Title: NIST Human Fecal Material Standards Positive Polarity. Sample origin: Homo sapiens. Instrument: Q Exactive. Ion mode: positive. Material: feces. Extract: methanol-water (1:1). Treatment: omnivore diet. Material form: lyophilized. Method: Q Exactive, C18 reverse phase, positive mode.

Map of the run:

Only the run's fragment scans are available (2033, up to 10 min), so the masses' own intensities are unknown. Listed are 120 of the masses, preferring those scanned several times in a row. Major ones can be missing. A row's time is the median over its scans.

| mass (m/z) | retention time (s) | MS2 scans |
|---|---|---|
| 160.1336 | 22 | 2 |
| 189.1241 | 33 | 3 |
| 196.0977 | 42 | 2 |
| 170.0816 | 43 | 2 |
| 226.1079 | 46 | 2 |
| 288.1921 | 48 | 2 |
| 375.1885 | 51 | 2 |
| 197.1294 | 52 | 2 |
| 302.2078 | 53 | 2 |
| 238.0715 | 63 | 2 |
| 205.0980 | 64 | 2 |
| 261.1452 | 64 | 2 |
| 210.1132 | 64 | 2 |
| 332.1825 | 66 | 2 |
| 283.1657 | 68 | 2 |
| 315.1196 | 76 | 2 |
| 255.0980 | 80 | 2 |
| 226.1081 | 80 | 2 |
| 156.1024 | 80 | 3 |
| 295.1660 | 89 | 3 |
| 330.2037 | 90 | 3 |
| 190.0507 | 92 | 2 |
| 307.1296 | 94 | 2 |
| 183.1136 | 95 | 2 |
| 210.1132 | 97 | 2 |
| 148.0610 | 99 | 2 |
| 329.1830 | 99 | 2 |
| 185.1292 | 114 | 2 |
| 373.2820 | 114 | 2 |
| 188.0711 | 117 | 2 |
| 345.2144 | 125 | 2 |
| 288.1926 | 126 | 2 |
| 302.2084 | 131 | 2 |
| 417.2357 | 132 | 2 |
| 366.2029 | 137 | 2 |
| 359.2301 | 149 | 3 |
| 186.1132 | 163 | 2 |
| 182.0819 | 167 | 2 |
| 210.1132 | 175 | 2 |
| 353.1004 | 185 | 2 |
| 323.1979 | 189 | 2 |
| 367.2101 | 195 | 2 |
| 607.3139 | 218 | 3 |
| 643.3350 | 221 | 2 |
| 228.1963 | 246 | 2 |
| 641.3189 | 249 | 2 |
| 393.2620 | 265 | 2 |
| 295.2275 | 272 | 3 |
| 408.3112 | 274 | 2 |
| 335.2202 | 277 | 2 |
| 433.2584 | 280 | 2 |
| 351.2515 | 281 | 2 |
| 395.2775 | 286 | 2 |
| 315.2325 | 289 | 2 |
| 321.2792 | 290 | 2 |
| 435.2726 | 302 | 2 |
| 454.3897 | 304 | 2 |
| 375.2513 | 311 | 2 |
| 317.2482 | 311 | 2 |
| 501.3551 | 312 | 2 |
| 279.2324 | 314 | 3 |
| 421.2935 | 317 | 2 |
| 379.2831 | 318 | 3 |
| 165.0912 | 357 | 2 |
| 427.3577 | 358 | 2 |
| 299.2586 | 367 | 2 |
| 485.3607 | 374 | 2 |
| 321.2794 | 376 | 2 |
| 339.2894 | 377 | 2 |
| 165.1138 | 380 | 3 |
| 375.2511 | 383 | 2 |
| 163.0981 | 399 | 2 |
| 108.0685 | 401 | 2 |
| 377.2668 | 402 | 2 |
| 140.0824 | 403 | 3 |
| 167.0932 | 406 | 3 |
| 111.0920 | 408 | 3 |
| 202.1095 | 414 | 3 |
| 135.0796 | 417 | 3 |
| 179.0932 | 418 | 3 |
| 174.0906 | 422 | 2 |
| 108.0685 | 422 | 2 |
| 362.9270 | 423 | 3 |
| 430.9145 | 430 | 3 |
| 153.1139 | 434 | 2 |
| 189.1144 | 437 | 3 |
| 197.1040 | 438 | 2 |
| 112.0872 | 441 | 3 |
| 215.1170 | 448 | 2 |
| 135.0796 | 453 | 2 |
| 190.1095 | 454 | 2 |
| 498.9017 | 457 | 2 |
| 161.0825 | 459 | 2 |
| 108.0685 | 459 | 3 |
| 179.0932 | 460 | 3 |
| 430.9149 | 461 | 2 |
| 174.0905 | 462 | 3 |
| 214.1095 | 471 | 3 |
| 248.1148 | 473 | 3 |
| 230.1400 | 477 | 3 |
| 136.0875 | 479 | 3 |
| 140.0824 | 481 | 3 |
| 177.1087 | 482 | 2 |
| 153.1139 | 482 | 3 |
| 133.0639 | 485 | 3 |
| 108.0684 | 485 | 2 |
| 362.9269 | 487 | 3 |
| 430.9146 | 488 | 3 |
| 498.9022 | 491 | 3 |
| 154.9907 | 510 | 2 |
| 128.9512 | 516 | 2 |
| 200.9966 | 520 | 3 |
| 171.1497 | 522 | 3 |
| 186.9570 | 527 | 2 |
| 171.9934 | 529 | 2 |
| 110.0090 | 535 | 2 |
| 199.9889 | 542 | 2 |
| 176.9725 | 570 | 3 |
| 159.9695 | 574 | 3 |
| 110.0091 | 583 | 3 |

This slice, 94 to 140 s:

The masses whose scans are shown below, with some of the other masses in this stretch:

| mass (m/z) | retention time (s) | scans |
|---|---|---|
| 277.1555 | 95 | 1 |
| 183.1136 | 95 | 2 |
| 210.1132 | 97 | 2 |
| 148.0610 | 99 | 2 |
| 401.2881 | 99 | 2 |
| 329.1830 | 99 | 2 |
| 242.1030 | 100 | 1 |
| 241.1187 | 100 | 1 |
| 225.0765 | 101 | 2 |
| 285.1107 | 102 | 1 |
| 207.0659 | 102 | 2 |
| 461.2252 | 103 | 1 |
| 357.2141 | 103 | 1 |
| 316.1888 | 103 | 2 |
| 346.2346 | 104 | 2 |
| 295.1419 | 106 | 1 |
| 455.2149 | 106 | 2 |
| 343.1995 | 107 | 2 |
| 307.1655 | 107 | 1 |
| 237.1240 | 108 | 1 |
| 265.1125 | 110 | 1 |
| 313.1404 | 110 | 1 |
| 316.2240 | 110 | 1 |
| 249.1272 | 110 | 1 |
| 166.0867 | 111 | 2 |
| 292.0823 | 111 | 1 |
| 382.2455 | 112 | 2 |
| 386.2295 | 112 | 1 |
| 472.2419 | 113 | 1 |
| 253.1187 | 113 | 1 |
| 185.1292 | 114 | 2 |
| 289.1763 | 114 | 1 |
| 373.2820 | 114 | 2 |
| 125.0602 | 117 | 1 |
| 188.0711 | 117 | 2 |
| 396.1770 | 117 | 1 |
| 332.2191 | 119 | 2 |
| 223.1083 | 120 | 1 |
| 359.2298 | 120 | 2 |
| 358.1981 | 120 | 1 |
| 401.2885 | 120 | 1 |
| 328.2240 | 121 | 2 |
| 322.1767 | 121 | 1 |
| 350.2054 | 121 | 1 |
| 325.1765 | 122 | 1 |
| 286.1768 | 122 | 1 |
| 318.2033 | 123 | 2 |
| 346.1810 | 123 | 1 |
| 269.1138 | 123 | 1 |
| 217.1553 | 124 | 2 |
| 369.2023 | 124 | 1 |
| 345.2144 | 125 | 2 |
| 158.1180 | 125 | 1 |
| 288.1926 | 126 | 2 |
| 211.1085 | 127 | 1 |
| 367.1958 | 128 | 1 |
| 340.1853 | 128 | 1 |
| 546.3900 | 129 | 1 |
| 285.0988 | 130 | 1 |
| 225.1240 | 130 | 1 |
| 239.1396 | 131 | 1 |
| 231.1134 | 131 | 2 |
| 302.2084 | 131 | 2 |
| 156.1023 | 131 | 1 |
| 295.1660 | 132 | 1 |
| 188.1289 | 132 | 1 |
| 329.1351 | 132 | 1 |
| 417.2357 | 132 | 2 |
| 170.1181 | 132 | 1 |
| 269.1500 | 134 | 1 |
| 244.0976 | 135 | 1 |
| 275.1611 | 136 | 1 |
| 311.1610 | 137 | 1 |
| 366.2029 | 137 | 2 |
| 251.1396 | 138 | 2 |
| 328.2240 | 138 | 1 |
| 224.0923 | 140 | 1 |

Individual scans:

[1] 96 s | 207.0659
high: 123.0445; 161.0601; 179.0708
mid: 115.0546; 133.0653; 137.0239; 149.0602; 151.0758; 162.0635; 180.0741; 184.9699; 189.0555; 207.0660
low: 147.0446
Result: The ion is C11H11O4+. Estimated probability 1.00.
Annotated peaks:
- 115.0546 = C9H7+ (C2H4O4 lost)
- 123.0445 = C7H7O2+ (C4H4O2 lost)
- 133.0653 = C9H9O+ (C2H2O3 lost)
- 137.0239 = C7H5O3+ (C4H6O lost)
- 147.0446 = C9H7O2+ (C2H4O2 lost)
- 149.0602 = C9H9O2+ (C2H2O2 lost)
- 151.0758 = C9H11O2+ (C2O2 lost)
- 161.0601 = C10H9O2+ (CH2O2 lost)
- 179.0708 = C10H11O3+ (CO lost)
- 189.0555 = C11H9O3+ (H2O lost)
- 207.0660 = C11H11O4+ precursor

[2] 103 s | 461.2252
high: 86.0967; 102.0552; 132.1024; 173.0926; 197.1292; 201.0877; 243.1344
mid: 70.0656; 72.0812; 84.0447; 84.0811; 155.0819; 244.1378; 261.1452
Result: Ion C19H33N4O9+, likely [M+H]+ of C19H32N4O9; structure open. Estimated probability 0.98.
Annotated peaks:
- 70.0656 = C4H8N+
- 72.0812 = C4H10N+
- 84.0447 = C4H6NO+
- 84.0811 = C5H10N+
- 86.0967 = C5H12N+
- 102.0552 = C4H8NO2+
- 132.1024 = C6H14NO2+
- 155.0819 = C7H11N2O2+
- 173.0926 = C7H13N2O3+
- 197.1292 = C10H17N2O2+
- 201.0877 = C8H13N2O4+
- 243.1344 = C11H19N2O4+
- 261.1452 = C11H21N2O5+

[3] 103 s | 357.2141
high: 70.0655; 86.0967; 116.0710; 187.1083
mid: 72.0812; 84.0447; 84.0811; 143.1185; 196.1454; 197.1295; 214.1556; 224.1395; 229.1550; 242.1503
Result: Ion C16H29N4O5+, likely [M+H]+ of C16H28N4O5; structure open. Estimated probability 0.96.
Candidates for C16H28N4O5 [M+H]+, with the chance of each:
- Gln-Ile-Pro, CCC(C)C(NC(=O)C(N)CCC(N)=O)C(=O)N1CCCC1C(=O)O: 14%
- Gln-Leu-Pro, CC(C)CC(NC(=O)C(N)CCC(N)=O)C(=O)N1CCCC1C(=O)O: 8%
- something else: 78%
Annotated peaks:
- 70.0655 = C4H8N+
- 72.0812 = C4H10N+
- 84.0447 = C4H6NO+
- 84.0811 = C5H10N+
- 86.0967 = C5H12N+
- 116.0710 = C5H10NO2+
- 143.1185 = C7H15N2O+
- 187.1083 = C8H15N2O3+
- 196.1454 = C10H18N3O+
- 197.1295 = C10H17N2O2+
- 214.1556 = C10H20N3O2+
- 224.1395 = C11H18N3O2+
- 229.1550 = C11H21N2O3+
- 242.1503 = C11H20N3O3+

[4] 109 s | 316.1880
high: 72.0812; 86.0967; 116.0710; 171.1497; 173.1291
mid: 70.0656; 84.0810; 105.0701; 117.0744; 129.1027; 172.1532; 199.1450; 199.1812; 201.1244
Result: Ion C14H26N3O5+, likely [M+H]+ of C14H25N3O5; structure open. Estimated probability 0.98.
Annotated peaks:
- 70.0656 = C4H8N+
- 72.0812 = C4H10N+
- 84.0810 = C5H10N+
- 86.0967 = C5H12N+
- 105.0701 = C8H9+
- 116.0710 = C5H10NO2+
- 129.1027 = C6H13N2O+
- 171.1497 = C9H19N2O+
- 173.1291 = C8H17N2O2+
- 199.1450 = C10H19N2O2+
- 199.1812 = C11H23N2O+
- 201.1244 = C9H17N2O3+

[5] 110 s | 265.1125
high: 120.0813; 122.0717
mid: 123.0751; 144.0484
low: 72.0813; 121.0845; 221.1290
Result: The ion is C12H17N4OS+. Estimated probability 1.00.
Annotated peaks:
- 120.0813 = C8H10N+
- 122.0717 = C6H8N3+
- 144.0484 = C6H10NOS+

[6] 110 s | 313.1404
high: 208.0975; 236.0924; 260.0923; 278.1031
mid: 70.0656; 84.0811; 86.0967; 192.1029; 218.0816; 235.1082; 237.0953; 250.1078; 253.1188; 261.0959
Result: Ion C14H21N2O6+, likely [M+H]+ of C14H20N2O6; structure open. Estimated probability 0.83.
Annotated peaks:
- 70.0656 = C4H8N+
- 84.0811 = C5H10N+
- 86.0967 = C5H12N+
- 192.1029 = C11H14NO2+
- 208.0975 = C11H14NO3+
- 218.0816 = C12H12NO3+
- 235.1082 = C12H15N2O3+ (C2H6O3 lost)
- 236.0924 = C12H14NO4+ (C2H7NO2 lost)
- 250.1078 = C13H16NO4+ (CH5NO2 lost)
- 253.1188 = C12H17N2O4+ (C2H4O2 lost)
- 260.0923 = C14H14NO4+ (2 H2O + NH3 lost)
- 278.1031 = C14H16NO5+ (H2O + NH3 lost)

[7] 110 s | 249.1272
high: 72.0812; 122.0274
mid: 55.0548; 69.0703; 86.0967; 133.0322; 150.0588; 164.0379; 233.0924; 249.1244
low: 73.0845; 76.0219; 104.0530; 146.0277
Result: The ion is C10H21N2O3S+. Estimated probability 1.00.
Annotated peaks:
- 55.0548 = C4H7+
- 69.0703 = C5H9+
- 72.0812 = C4H10N+
- 76.0219 = C2H6NS+
- 86.0967 = C5H12N+
- 104.0530 = C4H10NS+
- 122.0274 = C3H8NO2S+
- 133.0322 = C5H9O2S+
- 146.0277 = C5H8NO2S+
- 150.0588 = C5H12NO2S+ (C5H9NO lost)
- 164.0379 = C5H10NO3S+ (C5H11N lost)

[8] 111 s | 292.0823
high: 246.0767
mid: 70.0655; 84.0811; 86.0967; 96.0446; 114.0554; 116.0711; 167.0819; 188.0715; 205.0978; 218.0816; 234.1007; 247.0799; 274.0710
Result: The ion is C14H14NO6+. Estimated probability 0.92.
Annotated peaks:
- 70.0655 = C4H8N+
- 96.0446 = C5H6NO+
- 114.0554 = C5H8NO2+
- 188.0715 = C11H10NO2+
- 218.0816 = C12H12NO3+ (C2H2O3 lost)
- 246.0767 = C13H12NO4+ (CH2O2 lost)
- 274.0710 = C14H12NO5+ (H2O lost)

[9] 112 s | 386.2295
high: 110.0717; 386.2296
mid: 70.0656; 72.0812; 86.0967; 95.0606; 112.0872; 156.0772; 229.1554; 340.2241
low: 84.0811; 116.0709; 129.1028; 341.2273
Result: Best ion formula, uncertain: C18H32N3O6+. Estimated probability 0.89.
Annotated peaks:
- 70.0656 = C4H8N+
- 72.0812 = C4H10N+
- 84.0811 = C5H10N+
- 86.0967 = C5H12N+
- 95.0606 = C5H7N2+
- 110.0717 = C5H8N3+
- 112.0872 = C5H10N3+
- 116.0709 = C5H10NO2+
- 129.1028 = C6H13N2O+
- 156.0772 = C6H10N3O2+
- 229.1554 = C11H21N2O3+
- 340.2241 = C17H30N3O4+ (CH2O2 lost)
- 386.2296 = C18H32N3O6+ precursor

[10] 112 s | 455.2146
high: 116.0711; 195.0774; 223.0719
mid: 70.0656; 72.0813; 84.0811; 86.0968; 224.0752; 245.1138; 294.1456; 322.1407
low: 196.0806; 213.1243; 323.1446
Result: The ion is C20H31N4O8+. This ion alone may not settle the call. Estimated probability 0.96.
Annotated peaks:
- 70.0656 = C4H8N+
- 72.0813 = C4H10N+
- 84.0811 = C5H10N+
- 86.0968 = C5H12N+
- 116.0711 = C5H10NO2+
- 195.0774 = C9H11N2O3+
- 213.1243 = C10H17N2O3+
- 223.0719 = C10H11N2O4+
- 245.1138 = C10H17N2O5+
- 294.1456 = C14H20N3O4+
- 322.1407 = C15H20N3O5+

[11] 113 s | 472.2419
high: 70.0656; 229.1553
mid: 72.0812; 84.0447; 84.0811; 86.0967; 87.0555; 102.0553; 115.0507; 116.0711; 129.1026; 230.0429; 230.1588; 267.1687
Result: Ion C20H34N5O8+, likely [M+H]+ of C20H33N5O8; structure open. Estimated probability 0.95.
Annotated peaks:
- 70.0656 = C4H8N+
- 72.0812 = C4H10N+
- 84.0447 = C4H6NO+
- 84.0811 = C5H10N+
- 86.0967 = C5H12N+
- 87.0555 = C3H7N2O+
- 102.0553 = C4H8NO2+
- 115.0507 = C4H7N2O2+
- 116.0711 = C5H10NO2+
- 129.1026 = C6H13N2O+
- 229.1553 = C11H21N2O3+

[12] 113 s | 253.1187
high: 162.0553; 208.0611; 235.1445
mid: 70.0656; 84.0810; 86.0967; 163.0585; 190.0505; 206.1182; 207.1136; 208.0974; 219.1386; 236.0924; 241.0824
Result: The ion is C12H17N2O4+. Estimated probability 1.00.
Annotated peaks:
- 70.0656 = C4H8N+
- 84.0810 = C5H10N+
- 86.0967 = C5H12N+
- 162.0553 = C9H8NO2+ (C3H9NO2 lost)
- 190.0505 = C10H8NO3+
- 207.1136 = C11H15N2O2+ (CH2O2 lost)
- 208.0611 = C10H10NO4+ (C2H7N lost)
- 208.0974 = C11H14NO3+ (CH3NO lost)
- 236.0924 = C12H14NO4+ (NH3 lost)

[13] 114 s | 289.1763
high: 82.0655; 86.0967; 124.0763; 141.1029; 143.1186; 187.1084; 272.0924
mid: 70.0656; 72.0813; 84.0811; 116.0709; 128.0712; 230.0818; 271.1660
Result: Ion C13H25N2O5+, likely [M+H]+ of C13H24N2O5; structure open. Estimated probability 0.82.
Annotated peaks:
- 70.0656 = C4H8N+
- 72.0813 = C4H10N+
- 82.0655 = C5H8N+
- 84.0811 = C5H10N+
- 86.0967 = C5H12N+
- 116.0709 = C5H10NO2+
- 124.0763 = C7H10NO+
- 128.0712 = C6H10NO2+
- 141.1029 = C7H13N2O+
- 143.1186 = C7H15N2O+
- 187.1084 = C8H15N2O3+
- 271.1660 = C13H23N2O4+ (H2O lost)

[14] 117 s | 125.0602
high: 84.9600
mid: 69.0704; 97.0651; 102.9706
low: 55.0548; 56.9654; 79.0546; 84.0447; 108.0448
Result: The ion is C7H9O2+. Possibly formed in the source. Some main peaks are unassigned, so the spectrum may be mixed.

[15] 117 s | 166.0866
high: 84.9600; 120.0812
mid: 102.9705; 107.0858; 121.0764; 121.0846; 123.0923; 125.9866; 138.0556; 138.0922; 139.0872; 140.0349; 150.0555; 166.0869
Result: The ion is C9H12NO2+. Possibly formed in the source. Estimated probability 1.00.
Annotated peaks:
- 107.0858 = C8H11+ (CHNO2 lost)
- 120.0812 = C8H10N+ (CH2O2 lost)
- 138.0556 = C7H8NO2+ (C2H4 lost)
- 138.0922 = C8H12NO+ (CO lost)
- 150.0555 = C8H8NO2+ (CH4 lost)
- 166.0869 = C9H12NO2+ precursor

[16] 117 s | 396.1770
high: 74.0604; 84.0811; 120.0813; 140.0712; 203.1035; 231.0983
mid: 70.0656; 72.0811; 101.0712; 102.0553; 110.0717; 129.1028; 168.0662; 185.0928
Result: [M+H]+ of C18H25N3O7; a weak lead is Thr-Glu-Phe, CC(O)C(N)C(=O)NC(CCC(=O)O)C(=O)NC(Cc1ccccc1)C(=O)O or something close to it. Estimated probability 0.52.
Annotated peaks:
- 70.0656 = C4H8N+
- 72.0811 = C4H10N+
- 74.0604 = C3H8NO+
- 84.0811 = C5H10N+
- 101.0712 = C4H9N2O+
- 102.0553 = C4H8NO2+
- 110.0717 = C5H8N3+
- 120.0813 = C8H10N+
- 129.1028 = C6H13N2O+
- 140.0712 = C7H10NO2+
- 168.0662 = C8H10NO3+
- 185.0928 = C8H13N2O3+
- 203.1035 = C8H15N2O4+
- 231.0983 = C9H15N2O5+

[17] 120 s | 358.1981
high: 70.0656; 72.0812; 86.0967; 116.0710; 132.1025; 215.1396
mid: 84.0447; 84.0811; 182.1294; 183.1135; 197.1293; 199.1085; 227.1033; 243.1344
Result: Ion C16H28N3O6+, likely [M+H]+ of C16H27N3O6; structure open. Estimated probability 0.93.
Candidates for C16H27N3O6 [M+H]+, with the chance of each:
- Glu-Ile-Pro, CCC(C)C(NC(=O)C(N)CCC(=O)O)C(=O)N1CCCC1C(=O)O: 23%
- Glu-Leu-Pro, CC(C)CC(NC(=O)C(N)CCC(=O)O)C(=O)N1CCCC1C(=O)O: 11%
- something else: 66%
Annotated peaks:
- 70.0656 = C4H8N+
- 72.0812 = C4H10N+
- 84.0447 = C4H6NO+
- 84.0811 = C5H10N+
- 86.0967 = C5H12N+
- 116.0710 = C5H10NO2+
- 132.1025 = C6H14NO2+
- 182.1294 = C9H16N3O+
- 183.1135 = C9H15N2O2+
- 197.1293 = C10H17N2O2+
- 199.1085 = C9H15N2O3+
- 215.1396 = C10H19N2O3+
- 227.1033 = C10H15N2O4+
- 243.1344 = C11H19N2O4+

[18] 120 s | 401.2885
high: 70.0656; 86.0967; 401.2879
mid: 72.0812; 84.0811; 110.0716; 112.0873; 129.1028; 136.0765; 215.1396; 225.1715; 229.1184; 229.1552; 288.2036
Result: isoleucylleucylarginine, CCC(C)C(N)C(=O)NC(CC(C)C)C(=O)NC(CCCN=C(N)N)C(=O)O or a close isomer (C18H36N6O4, [M+H]+). Estimated probability 0.91.
Annotated peaks:
- 70.0656 = C4H8N+
- 72.0812 = C4H10N+
- 84.0811 = C5H10N+
- 86.0967 = C5H12N+
- 110.0716 = C5H8N3+
- 112.0873 = C5H10N3+
- 129.1028 = C6H13N2O+
- 136.0765 = C8H10NO+
- 215.1396 = C10H19N2O3+
- 225.1715 = C11H21N4O+
- 229.1184 = C10H17N2O4+
- 229.1552 = C11H21N2O3+
- 288.2036 = C12H26N5O3+
- 401.2879 = C18H37N6O4+ precursor

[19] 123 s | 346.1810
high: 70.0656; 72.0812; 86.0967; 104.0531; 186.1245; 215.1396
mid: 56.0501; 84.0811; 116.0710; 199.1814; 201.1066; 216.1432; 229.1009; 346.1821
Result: Ion C15H28N3O4S+, likely [M+H]+ of C15H27N3O4S; structure open. Estimated probability 0.99.
Candidates for C15H27N3O4S [M+H]+, with the chance of each:
- Met-Pro-Val, CSCCC(N)C(=O)N1CCCC1C(=O)NC(C(=O)O)C(C)C: 32%
- something else: 68%
Annotated peaks:
- 56.0501 = C3H6N+
- 70.0656 = C4H8N+
- 72.0812 = C4H10N+
- 84.0811 = C5H10N+
- 86.0967 = C5H12N+
- 104.0531 = C4H10NS+
- 116.0710 = C5H10NO2+
- 186.1245 = C8H16N3O2+
- 199.1814 = C11H23N2O+
- 201.1066 = C9H17N2OS+
- 215.1396 = C10H19N2O3+
- 229.1009 = C10H17N2O2S+
- 346.1821 = C15H28N3O4S+ precursor

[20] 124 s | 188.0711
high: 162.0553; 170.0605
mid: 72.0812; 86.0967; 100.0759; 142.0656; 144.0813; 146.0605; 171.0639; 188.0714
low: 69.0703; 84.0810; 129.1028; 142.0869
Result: The ion is C11H10NO2+. Possibly formed in the source. Estimated probability 1.00.
Annotated peaks:
- 142.0656 = C10H8N+ (CH2O2 lost)
- 144.0813 = C10H10N+ (CO2 lost)
- 146.0605 = C9H8NO+ (C2H2O lost)
- 162.0553 = C9H8NO2+ (C2H2 lost)
- 170.0605 = C11H8NO+ (H2O lost)
- 188.0714 = C11H10NO2+ precursor

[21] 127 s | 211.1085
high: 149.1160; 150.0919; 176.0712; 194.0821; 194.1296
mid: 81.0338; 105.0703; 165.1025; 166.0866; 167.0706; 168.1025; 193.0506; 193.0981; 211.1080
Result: Best ion formula, uncertain: C10H15N2O3+. Estimated probability 0.83.
Annotated peaks:
- 81.0338 = C5H5O+
- 105.0703 = C8H9+
- 150.0919 = C9H12NO+ (CH3NO2 lost)
- 165.1025 = C9H13N2O+ (CH2O2 lost)
- 166.0866 = C9H12NO2+ (CH3NO lost)
- 167.0706 = C9H11O3+ (CH4N2 lost)
- 168.1025 = C9H14NO2+ (HNCO lost)
- 176.0712 = C10H10NO2+ (H2O + NH3 lost)
- 193.0981 = C10H13N2O2+ (H2O lost)
- 194.0821 = C10H12NO3+ (NH3 lost)
- 211.1080 = C10H15N2O3+ precursor

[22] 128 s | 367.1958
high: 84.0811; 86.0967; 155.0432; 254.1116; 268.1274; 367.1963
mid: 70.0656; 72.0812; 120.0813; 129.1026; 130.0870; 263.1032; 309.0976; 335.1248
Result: Ion C15H28N4NaO5+, likely [M+Na]+ of C15H28N4O5; structure open. Estimated probability 0.94.
Annotated peaks:
- 70.0656 = C4H8N+
- 72.0812 = C4H10N+
- 84.0811 = C5H10N+
- 86.0967 = C5H12N+
- 120.0813 = C8H10N+
- 129.1026 = C6H13N2O+
- 130.0870 = C6H12NO2+
- 155.0432 = C4H8N2NaO3+
- 254.1116 = C9H17N3NaO4+
- 268.1274 = C10H19N3NaO4+ (C5H9NO lost)
- 367.1963 = C15H28N4NaO5+ precursor

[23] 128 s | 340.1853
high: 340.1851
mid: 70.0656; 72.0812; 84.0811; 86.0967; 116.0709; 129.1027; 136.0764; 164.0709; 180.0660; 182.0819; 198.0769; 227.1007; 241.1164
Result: Ion C14H27N3NaO5+, likely [M+Na]+ of C14H27N3O5; structure open. Estimated probability 0.94.
Annotated peaks:
- 70.0656 = C4H8N+
- 72.0812 = C4H10N+
- 84.0811 = C5H10N+
- 86.0967 = C5H12N+
- 116.0709 = C5H10NO2+
- 129.1027 = C6H13N2O+
- 136.0764 = C8H10NO+
- 164.0709 = C9H10NO2+
- 180.0660 = C9H10NO3+
- 182.0819 = C9H12NO3+
- 198.0769 = C9H12NO4+
- 227.1007 = C8H16N2NaO4+
- 241.1164 = C9H18N2NaO4+ (C5H9NO lost)
- 340.1851 = C14H27N3NaO5+ precursor

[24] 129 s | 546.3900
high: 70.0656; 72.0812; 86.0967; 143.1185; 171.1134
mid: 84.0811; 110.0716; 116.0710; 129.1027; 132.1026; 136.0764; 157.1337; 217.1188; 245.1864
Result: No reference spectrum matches. No confident formula. Small ions: 171.1134 C8H15N2O2+, 157.1337 C8H17N2O+, 143.1185 C7H15N2O+, 136.0764 C8H10NO+, 132.1026 C6H14NO2+, 129.1027 C6H13N2O+, 116.0710 C5H10NO2+, 110.0716 C5H8N3+, 86.0967 C5H12N+, 84.0811 C5H10N+, 72.0812 C4H10N+, 70.0656 C4H8N+.

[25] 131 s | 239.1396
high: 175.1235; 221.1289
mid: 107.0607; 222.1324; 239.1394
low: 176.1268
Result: Ion C12H19N2O3+, likely [M+H]+ of C12H18N2O3; structure open. Estimated probability 0.98.
Annotated peaks:
- 107.0607 = C6H7N2+
- 175.1235 = C11H15N2+ (CH2O2 + H2O lost)
- 221.1289 = C12H17N2O2+ (H2O lost)
- 239.1394 = C12H19N2O3+ precursor

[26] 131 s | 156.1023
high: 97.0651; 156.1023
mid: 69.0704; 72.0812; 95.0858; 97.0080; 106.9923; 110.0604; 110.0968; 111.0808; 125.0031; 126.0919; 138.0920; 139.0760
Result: Ion C8H14NO2+, likely [M+H]+ of C8H13NO2; structure open. Estimated probability 0.79.
Annotated peaks:
- 69.0704 = C5H9+ (C3H5NO2 lost)
- 72.0812 = C4H10N+ (C4H4O2 lost)
- 95.0858 = C7H11+ (CH3NO2 lost)
- 97.0651 = C6H9O+ (C2H5NO lost)
- 110.0604 = C6H8NO+ (C2H6O lost)
- 110.0968 = C7H12N+ (CH2O2 lost)
- 111.0808 = C7H11O+ (CH3NO lost)
- 126.0919 = C7H12NO+ (CH2O lost)
- 138.0920 = C8H12NO+ (H2O lost)
- 139.0760 = C8H11O2+ (NH3 lost)
- 156.1023 = C8H14NO2+ precursor

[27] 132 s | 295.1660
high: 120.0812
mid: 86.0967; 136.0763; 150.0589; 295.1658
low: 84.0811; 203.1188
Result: The ion is C15H23N2O4+. Estimated probability 0.98.
Annotated peaks:
- 84.0811 = C5H10N+
- 86.0967 = C5H12N+
- 120.0812 = C8H10N+
- 136.0763 = C8H10NO+
- 295.1658 = C15H23N2O4+ precursor

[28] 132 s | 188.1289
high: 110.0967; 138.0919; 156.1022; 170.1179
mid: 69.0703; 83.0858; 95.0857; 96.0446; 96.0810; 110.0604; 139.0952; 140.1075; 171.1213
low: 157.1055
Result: Ion C9H18NO3+, likely [M+H]+ of C9H17NO3; structure open. Estimated probability 0.99.
Annotated peaks:
- 69.0703 = C5H9+
- 83.0858 = C6H11+
- 95.0857 = C7H11+ (C2H7NO3 lost)
- 96.0446 = C5H6NO+
- 96.0810 = C6H10N+ (C3H8O3 lost)
- 110.0604 = C6H8NO+
- 110.0967 = C7H12N+ (C2H6O3 lost)
- 138.0919 = C8H12NO+
- 140.1075 = C8H14NO+ (CH4O2 lost)
- 156.1022 = C8H14NO2+ (CH4O lost)
- 170.1179 = C9H16NO2+ (H2O lost)

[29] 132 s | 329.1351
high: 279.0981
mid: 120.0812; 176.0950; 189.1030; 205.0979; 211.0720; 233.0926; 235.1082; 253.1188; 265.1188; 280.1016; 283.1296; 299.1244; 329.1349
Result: Ion C14H21N2O7+, likely [M+H]+ of C14H20N2O7; structure open. Estimated probability 0.96.
Candidates for C14H20N2O7 [M+H]+, with the chance of each:
- CC=C(NC1=C(OC)C(=NCC(=O)O)CC(O)(CO)C1)C(=O)O: 21%
- COC1=C(NC(C(=O)O)C(C)O)C=C(CO)CC1=NCC(=O)O (in silico): 7%
- something else: 72%
Annotated peaks:
- 120.0812 = C8H10N+
- 189.1030 = C11H13N2O+
- 205.0979 = C11H13N2O2+
- 211.0720 = C9H11N2O4+
- 233.0926 = C12H13N2O3+
- 235.1082 = C12H15N2O3+ (C2H6O4 lost)
- 253.1188 = C12H17N2O4+ (C2H4O3 lost)
- 265.1188 = C13H17N2O4+ (CH2O2 + H2O lost)
- 279.0981 = C13H15N2O5+
- 283.1296 = C13H19N2O5+ (CH2O2 lost)
- 299.1244 = C13H19N2O6+ (CH2O lost)
- 329.1349 = C14H21N2O7+ precursor

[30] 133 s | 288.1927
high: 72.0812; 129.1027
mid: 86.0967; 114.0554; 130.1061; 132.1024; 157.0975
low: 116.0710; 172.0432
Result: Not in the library, but it fragments like ValylIsoleucine (CCC(C)C(NC(=O)C(N)C(C)C)C(=O)O) offset by +57.0215 = +C2H3NO. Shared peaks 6, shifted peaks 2. That gives C13H25N3O4 ([M+H]+). The link is tentative.
Annotated peaks:
- 72.0812 = C4H10N+
- 86.0967 = C5H12N+
- 116.0710 = C5H10NO2+
- 129.1027 = C6H13N2O+
- 132.1024 = C6H14NO2+

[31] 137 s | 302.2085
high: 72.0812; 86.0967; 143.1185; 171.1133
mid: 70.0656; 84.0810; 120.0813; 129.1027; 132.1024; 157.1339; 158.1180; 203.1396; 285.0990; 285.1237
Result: Ion C14H28N3O4+, likely [M+H]+ of C14H27N3O4; structure open. Estimated probability 0.94.
Candidates for C14H27N3O4 [M+H]+, with the chance of each:
- Ala-Val-Ile, CCC(C)C(NC(=O)C(NC(=O)C(C)N)C(C)C)C(=O)O: 17%
- Ala-Val-Leu, CC(C)CC(NC(=O)C(NC(=O)C(C)N)C(C)C)C(=O)O: 12%
- something else: 71%
Annotated peaks:
- 70.0656 = C4H8N+
- 72.0812 = C4H10N+
- 84.0810 = C5H10N+
- 86.0967 = C5H12N+
- 120.0813 = C8H10N+
- 129.1027 = C6H13N2O+
- 132.1024 = C6H14NO2+
- 143.1185 = C7H15N2O+
- 157.1339 = C8H17N2O+
- 158.1180 = C8H16NO2+
- 171.1133 = C8H15N2O2+
- 203.1396 = C9H19N2O3+ (C5H9NO lost)

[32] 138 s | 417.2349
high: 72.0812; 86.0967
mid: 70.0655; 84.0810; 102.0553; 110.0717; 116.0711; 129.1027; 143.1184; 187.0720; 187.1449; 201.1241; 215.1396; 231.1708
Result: Ion C18H33N4O7+, likely [M+H]+ of C18H32N4O7; structure open. Estimated probability 0.98.
Annotated peaks:
- 70.0655 = C4H8N+
- 72.0812 = C4H10N+
- 84.0810 = C5H10N+
- 86.0967 = C5H12N+
- 102.0553 = C4H8NO2+
- 110.0717 = C5H8N3+
- 116.0711 = C5H10NO2+
- 129.1027 = C6H13N2O+
- 143.1184 = C7H15N2O+
- 187.0720 = C7H11N2O4+
- 187.1449 = C9H19N2O2+
- 201.1241 = C9H17N2O3+
- 215.1396 = C10H19N2O3+
- 231.1708 = C11H23N2O3+

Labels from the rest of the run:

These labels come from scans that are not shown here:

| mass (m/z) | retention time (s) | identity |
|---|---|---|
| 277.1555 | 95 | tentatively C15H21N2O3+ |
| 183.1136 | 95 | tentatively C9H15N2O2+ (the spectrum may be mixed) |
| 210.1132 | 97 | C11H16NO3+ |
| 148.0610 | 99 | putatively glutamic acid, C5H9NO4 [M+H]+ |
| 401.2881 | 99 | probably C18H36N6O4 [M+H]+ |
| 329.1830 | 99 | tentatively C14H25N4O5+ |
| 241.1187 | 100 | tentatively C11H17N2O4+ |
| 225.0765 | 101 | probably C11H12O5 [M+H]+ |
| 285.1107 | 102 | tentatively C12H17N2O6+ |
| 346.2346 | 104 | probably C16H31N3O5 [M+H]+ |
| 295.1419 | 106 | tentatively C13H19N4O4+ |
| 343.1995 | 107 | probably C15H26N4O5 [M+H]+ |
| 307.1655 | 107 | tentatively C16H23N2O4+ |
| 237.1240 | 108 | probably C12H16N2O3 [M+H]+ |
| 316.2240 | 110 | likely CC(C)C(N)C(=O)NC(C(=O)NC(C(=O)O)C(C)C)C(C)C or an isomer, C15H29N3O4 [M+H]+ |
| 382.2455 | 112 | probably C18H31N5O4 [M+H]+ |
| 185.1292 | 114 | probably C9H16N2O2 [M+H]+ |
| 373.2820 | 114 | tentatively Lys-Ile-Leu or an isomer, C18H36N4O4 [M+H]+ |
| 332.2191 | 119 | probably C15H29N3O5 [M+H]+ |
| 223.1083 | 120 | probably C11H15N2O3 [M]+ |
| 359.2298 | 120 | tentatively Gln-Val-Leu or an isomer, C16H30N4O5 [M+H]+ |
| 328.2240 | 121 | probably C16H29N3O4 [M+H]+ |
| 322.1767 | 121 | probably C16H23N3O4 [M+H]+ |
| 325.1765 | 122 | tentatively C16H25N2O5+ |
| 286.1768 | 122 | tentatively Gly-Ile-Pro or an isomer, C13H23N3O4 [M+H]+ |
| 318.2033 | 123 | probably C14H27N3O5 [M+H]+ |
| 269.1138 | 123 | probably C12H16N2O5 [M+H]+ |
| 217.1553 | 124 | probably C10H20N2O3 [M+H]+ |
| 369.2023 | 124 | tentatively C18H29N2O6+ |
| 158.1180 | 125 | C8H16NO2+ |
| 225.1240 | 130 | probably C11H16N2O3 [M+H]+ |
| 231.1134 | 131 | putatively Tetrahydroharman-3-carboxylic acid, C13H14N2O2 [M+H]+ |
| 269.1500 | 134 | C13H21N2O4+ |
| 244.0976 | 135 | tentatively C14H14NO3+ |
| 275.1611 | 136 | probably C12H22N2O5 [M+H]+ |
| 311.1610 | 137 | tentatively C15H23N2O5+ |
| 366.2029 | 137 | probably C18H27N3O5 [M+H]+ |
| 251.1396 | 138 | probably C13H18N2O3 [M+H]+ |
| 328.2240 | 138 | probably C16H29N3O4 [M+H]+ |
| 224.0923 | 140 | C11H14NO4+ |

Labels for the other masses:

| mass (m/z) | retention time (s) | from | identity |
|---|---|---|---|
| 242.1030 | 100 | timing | probably [M+NH4]+ of the molecule that gives 225.0765 (C11H12O5) |
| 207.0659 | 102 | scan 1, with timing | probably [M+H-H2O]+ of the molecule that gives 225.0765 (C11H12O5) |
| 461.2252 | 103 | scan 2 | probably C19H32N4O9 [M+H]+ |
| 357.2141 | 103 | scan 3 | probably C16H28N4O5 [M+H]+ |
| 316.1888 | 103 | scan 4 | probably C14H25N3O5 [M+H]+ |
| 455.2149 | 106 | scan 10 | probably C20H31N4O8+ |
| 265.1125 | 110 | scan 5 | C12H17N4OS+ |
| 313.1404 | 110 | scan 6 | probably C14H20N2O6 [M+H]+ |
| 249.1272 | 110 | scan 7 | C10H21N2O3S+ |
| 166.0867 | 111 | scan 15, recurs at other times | C9H12NO2+ (perhaps background, or a peak's tail) |
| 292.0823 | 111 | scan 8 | C14H14NO6+ |
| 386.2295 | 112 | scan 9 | tentatively C18H32N3O6+ |
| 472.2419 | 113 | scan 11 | probably C20H33N5O8 [M+H]+ |
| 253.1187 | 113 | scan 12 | C12H17N2O4+ |
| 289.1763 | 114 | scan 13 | probably C13H24N2O5 [M+H]+ |
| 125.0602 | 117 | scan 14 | probably C7H9O2+ (the spectrum may be mixed) |
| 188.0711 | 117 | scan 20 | C11H10NO2+ |
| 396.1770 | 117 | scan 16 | tentatively Thr-Glu-Phe or an isomer, C18H25N3O7 [M+H]+ |
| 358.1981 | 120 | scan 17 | probably C16H27N3O6 [M+H]+ |
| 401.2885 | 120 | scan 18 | isoleucylleucylarginine or an isomer, C18H36N6O4 [M+H]+ |
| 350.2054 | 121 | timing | probably [M+Na]+ of the molecule that gives 328.2240 (C16H29N3O4) |
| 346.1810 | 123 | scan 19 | probably C15H27N3O4S [M+H]+ |
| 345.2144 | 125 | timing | probably [M+H]+ of the molecule that gives 367.1958 (C15H28N4O5) |
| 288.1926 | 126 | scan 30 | probably C13H25N3O4 [M+H]+ |
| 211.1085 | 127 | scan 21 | tentatively C10H15N2O3+ |
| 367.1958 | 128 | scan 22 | probably C15H28N4O5 [M+Na]+ |
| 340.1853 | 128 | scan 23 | probably C14H27N3O5 [M+Na]+ |
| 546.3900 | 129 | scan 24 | unassigned |
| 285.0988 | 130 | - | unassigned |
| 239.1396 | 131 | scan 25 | probably C12H18N2O3 [M+H]+ |
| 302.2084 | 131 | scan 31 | probably C14H27N3O4 [M+H]+ |
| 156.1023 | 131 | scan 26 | probably C8H13NO2 [M+H]+ |
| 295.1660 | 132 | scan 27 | C15H23N2O4+ |
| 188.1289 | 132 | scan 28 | probably C9H17NO3 [M+H]+ |
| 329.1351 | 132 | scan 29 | probably C14H20N2O7 [M+H]+ |
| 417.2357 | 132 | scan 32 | probably C18H32N4O7 [M+H]+ |
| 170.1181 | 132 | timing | probably [M+H-H2O]+ of the molecule that gives 188.1289 (C9H17NO3) |

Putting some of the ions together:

- At 101 s, 3 masses probably come from one molecule, C11H12O5: 225.0765 [M+H]+, 242.1030 [M+NH4]+ and 207.0659 [M+H-H2O]+.
- At 121 s, 2 masses probably come from one molecule, C16H29N3O4: 328.2240 [M+H]+ and 350.2054 [M+Na]+.
- At 128 s, 2 masses probably come from one molecule, C15H28N4O5: 367.1958 [M+Na]+ and 345.2144 [M+H]+.
- At 132 s, 2 masses probably come from one molecule, C9H17NO3: 188.1289 [M+H]+ and 170.1181 [M+H-H2O]+.